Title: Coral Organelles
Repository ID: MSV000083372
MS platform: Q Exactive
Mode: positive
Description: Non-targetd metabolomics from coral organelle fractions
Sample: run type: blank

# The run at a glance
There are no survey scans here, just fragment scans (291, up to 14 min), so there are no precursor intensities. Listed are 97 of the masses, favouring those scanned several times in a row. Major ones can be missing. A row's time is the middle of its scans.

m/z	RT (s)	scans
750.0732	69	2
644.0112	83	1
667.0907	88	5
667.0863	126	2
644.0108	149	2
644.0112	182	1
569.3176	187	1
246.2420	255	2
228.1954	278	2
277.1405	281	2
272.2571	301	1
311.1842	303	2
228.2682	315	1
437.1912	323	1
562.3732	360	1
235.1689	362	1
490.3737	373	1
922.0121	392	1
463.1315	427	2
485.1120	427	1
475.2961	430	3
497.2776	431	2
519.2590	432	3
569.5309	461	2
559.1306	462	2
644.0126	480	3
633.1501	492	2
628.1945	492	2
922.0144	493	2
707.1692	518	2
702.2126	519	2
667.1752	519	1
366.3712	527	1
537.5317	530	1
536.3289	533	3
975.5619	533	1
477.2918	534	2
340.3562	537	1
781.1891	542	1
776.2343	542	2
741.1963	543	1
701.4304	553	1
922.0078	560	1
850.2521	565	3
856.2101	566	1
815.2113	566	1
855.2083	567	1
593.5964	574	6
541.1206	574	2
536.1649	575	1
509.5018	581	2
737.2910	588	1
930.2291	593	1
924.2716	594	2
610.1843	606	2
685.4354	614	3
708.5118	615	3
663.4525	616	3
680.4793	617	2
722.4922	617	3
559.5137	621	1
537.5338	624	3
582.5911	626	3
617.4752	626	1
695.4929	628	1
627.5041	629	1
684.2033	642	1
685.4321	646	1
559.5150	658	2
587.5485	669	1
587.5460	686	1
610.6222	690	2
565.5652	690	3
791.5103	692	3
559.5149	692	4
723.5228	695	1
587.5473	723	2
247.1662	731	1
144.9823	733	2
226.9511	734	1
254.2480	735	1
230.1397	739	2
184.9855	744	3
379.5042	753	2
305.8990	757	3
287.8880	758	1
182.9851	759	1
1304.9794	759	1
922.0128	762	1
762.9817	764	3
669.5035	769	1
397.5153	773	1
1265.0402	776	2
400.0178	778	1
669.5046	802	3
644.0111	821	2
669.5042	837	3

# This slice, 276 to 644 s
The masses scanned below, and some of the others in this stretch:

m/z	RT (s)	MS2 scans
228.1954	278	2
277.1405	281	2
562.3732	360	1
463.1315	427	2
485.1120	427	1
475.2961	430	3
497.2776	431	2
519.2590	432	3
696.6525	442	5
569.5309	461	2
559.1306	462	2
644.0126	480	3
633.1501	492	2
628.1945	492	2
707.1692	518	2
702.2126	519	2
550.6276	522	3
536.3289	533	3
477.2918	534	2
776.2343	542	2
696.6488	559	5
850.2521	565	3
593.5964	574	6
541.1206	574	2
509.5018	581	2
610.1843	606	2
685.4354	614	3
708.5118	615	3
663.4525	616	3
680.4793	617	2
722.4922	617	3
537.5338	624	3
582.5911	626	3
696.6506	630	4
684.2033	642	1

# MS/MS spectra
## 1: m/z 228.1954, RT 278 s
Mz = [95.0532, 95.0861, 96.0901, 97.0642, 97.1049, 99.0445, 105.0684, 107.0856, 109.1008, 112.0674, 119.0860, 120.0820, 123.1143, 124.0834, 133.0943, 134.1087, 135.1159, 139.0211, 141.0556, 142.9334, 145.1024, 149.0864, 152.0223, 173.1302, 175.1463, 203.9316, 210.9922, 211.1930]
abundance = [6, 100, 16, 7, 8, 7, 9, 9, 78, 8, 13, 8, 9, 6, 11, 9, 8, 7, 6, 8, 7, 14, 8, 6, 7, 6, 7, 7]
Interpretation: The ion is C13H26NO2+. Estimated probability 0.95.
Peaks: 119.0860 C9H11+; 109.1008 C8H13+; 107.0856 C8H11+; 99.0445 C5H7O2+; 97.0642 C6H9O+; 95.0861 C7H11+

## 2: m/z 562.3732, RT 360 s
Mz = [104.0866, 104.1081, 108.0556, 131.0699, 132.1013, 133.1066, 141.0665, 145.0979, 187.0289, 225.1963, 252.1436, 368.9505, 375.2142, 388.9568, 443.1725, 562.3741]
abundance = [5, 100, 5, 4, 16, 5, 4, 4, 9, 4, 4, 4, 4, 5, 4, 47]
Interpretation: Tentative composition C32H52NO7+. A better scan would help confirm this.

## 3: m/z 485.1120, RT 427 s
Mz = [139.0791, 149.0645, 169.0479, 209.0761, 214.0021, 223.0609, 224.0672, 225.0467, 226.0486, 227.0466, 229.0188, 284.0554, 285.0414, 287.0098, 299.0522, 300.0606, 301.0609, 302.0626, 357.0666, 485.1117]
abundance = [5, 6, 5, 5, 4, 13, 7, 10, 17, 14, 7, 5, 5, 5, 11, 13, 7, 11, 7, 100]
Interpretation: The ion is C23H21F3N2NaO3S+. This ion alone may not settle the call. Estimated probability 0.90.
Peaks: 485.1117 precursor; 223.0609 C9H13F2O2S+; 139.0791 C8H10FN+•

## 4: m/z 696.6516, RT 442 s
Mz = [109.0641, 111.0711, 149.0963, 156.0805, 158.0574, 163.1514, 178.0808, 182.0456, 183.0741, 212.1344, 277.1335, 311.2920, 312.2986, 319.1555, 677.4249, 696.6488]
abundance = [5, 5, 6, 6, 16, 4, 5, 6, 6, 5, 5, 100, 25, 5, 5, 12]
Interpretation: Tentative composition C43H86NO5+.

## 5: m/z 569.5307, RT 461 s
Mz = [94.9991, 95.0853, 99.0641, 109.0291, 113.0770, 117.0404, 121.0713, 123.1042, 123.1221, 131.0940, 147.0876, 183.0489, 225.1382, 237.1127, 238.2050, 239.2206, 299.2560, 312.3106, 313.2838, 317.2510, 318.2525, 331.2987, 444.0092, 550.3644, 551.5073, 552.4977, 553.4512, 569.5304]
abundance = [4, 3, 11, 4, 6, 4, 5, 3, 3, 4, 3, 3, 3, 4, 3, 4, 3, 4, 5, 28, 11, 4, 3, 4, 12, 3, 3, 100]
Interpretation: Fragments with one fitting formula: 109.0291 C6H5O2+, 95.0853 C7H11+.

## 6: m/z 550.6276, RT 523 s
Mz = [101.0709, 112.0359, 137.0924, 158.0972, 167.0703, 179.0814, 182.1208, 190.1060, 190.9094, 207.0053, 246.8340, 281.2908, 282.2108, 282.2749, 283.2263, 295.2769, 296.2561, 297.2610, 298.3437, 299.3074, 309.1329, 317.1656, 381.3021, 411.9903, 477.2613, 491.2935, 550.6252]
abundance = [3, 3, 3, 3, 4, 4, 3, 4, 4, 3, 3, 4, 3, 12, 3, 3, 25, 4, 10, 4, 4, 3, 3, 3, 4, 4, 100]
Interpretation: Fragments with one fitting formula: 158.0972 C11H12N+, 101.0709 C4H9N2O+.

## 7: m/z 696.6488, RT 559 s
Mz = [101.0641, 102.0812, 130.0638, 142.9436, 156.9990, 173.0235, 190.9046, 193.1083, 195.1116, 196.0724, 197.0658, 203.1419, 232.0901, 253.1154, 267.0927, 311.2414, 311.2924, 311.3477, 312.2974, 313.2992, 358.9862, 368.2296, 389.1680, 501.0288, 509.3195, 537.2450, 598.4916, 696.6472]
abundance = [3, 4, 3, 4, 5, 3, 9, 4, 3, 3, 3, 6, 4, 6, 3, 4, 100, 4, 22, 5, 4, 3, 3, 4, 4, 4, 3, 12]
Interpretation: Tentative composition C43H86NO5+. A better scan would help confirm this.

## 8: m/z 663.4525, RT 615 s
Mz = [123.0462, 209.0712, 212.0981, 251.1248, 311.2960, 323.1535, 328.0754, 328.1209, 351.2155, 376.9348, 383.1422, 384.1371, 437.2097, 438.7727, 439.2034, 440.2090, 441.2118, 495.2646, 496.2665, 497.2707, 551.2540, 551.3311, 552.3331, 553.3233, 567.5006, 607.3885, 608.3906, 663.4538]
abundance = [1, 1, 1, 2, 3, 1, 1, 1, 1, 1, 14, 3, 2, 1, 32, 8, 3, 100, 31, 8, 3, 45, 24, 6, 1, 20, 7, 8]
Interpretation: C42H63O4P, seen as [M+H]+. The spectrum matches Tris(2,4-di-tert-butylphenyl)phosphate, c1(C(C)(C)C)ccc(OP(=O)(Oc2ccc(C(C)(C)C)cc2C(C)(C)C)Oc2ccc(C(C)(C)C)cc2C(C)(C)C)c(C(C)(C)C)c1 (MSI level 2). (Organic phosphoric acids and derivatives).
Peaks: 663.4538 precursor; 551.3311 C34H48O4P+; 495.2646 C30H40O4P+; 439.2034 C26H32O4P+; 383.1422 C22H24O4P+

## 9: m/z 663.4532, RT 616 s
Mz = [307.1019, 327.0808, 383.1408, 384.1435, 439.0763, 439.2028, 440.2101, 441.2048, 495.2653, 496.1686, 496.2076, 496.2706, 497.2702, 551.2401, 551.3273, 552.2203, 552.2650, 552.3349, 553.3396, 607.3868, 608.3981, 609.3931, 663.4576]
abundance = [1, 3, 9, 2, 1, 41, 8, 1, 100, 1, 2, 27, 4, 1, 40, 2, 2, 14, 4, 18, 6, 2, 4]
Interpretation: [M+H]+ of Tris(2,4-di-tert-butylphenyl)phosphate (C42H63O4P); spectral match. P(=O)(Oc1ccc(C(C)(C)C)cc1C(C)(C)C)(Oc1ccc(C(C)(C)C)cc1C(C)(C)C)Oc1ccc(C(C)(C)C)cc1C(C)(C)C A positional isomer or stereoisomer could give the same spectrum. (Organic acids and derivatives / Organic phosphoric acids and derivatives).
Peaks: 663.4576 precursor; 552.3349 C34H49O4P+•; 551.3273 C34H48O4P+; 495.2653 C30H40O4P+; 439.2028 C26H32O4P+; 383.1408 C22H24O4P+

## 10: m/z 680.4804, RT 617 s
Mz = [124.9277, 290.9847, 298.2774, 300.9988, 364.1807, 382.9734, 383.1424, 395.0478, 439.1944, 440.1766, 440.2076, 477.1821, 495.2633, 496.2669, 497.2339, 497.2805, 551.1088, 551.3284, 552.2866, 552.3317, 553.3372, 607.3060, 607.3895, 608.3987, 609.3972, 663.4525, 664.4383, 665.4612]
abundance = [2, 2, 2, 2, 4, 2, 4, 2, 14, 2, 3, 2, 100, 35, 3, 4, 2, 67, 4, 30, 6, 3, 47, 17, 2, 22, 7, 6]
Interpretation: Comes out with scan 8, and together they fit one molecule, C42H63O4P, as [M+H]+ there and [M+NH4]+ here. That would make the ion C42H67NO4P+.

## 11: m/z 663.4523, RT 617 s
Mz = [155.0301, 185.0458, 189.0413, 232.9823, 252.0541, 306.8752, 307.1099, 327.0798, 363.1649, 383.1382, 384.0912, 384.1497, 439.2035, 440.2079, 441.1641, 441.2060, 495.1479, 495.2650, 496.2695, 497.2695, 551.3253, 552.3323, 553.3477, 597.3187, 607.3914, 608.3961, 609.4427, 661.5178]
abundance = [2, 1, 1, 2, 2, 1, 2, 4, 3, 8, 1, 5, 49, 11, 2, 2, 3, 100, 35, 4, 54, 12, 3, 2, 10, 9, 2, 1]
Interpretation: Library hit: Tris(2,4-di-tert-butylphenyl)phosphate; C42H63O4P; [M+H]+; CC(C)(C)c1ccc(OP(=O)(Oc2ccc(C(C)(C)C)cc2C(C)(C)C)Oc2ccc(C(C)(C)C)cc2C(C)(C)C)c(C(C)(C)C)c1. Class: Organic acids and derivatives / Organic phosphoric acids and derivatives.
Peaks: 607.3914 C38H56O4P+ (loss of C4H8); 495.2650 C30H40O4P+; 439.2035 C26H32O4P+

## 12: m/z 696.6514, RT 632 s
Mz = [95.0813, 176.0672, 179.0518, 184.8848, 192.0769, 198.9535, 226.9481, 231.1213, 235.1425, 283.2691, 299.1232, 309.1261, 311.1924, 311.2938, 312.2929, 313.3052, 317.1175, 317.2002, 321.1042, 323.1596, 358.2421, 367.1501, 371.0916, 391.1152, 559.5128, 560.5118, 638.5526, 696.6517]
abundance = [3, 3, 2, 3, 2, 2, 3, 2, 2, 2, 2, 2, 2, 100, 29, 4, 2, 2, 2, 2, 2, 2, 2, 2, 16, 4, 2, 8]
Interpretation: Tentative composition C43H86NO5+. A better scan would help confirm this. Estimated probability 0.88.
Peaks: 696.6517 precursor; 311.2938 C20H39O2+

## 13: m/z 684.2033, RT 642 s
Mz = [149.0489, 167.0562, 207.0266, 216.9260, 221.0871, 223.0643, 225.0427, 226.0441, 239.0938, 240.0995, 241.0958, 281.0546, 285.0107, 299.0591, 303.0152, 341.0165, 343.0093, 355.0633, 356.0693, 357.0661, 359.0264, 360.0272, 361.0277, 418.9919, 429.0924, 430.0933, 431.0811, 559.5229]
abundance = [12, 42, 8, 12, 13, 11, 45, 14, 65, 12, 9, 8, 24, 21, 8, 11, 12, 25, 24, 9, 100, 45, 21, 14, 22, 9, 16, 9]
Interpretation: Reads as siloxane background ion. Estimated probability 0.95.

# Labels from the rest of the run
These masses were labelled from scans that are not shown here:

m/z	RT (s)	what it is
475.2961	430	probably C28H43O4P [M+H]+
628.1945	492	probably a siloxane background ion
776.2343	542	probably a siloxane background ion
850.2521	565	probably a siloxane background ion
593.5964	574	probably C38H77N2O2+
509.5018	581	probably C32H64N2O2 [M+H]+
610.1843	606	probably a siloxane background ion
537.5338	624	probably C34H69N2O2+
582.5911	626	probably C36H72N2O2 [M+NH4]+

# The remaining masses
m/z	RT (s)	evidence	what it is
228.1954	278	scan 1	C13H26NO2+
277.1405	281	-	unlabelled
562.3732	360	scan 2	tentatively C32H52NO7+
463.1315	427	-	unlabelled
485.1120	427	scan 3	probably C23H21F3N2NaO3S+
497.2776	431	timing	probably [M+Na]+ of the molecule that gives 475.2961 (C28H43O4P)
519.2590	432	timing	probably [M+2Na-H]+ of the molecule that gives 475.2961 (C28H43O4P)
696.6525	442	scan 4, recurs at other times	tentatively C43H86NO5+ (perhaps background, or a peak's tail)
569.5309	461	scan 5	unlabelled
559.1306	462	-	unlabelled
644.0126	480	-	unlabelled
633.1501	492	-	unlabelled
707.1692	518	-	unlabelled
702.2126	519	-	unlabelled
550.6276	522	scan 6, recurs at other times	unlabelled (perhaps background, or a peak's tail)
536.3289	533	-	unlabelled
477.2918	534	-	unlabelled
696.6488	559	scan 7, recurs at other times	tentatively C43H86NO5+ (perhaps background, or a peak's tail)
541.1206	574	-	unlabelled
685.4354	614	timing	probably [M+Na]+ of the molecule that gives 663.4525 (putatively Tris(2,4-di-tert-butylphenyl)phosphate), usually a lab contaminant
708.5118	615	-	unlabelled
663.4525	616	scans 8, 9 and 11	putatively Tris(2,4-di-tert-butylphenyl)phosphate, C42H63O4P [M+H]+, usually a lab contaminant
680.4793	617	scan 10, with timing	probably [M+NH4]+ of the molecule that gives 663.4525 (putatively Tris(2,4-di-tert-butylphenyl)phosphate), usually a lab contaminant
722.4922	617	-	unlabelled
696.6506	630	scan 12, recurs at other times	tentatively C43H86NO5+ (perhaps background, or a peak's tail)
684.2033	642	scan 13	probably a siloxane background ion

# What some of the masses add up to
- At 430 s, 3 masses probably come from one molecule, C28H43O4P: 475.2961 [M+H]+, 497.2776 [M+Na]+ and 519.2590 [M+2Na-H]+.
- At 616 s, 3 masses probably come from one molecule, putatively Tris(2,4-di-tert-butylphenyl)phosphate (C42H63O4P), usually a lab contaminant: 663.4525 [M+H]+, 685.4354 [M+Na]+ and 680.4793 [M+NH4]+.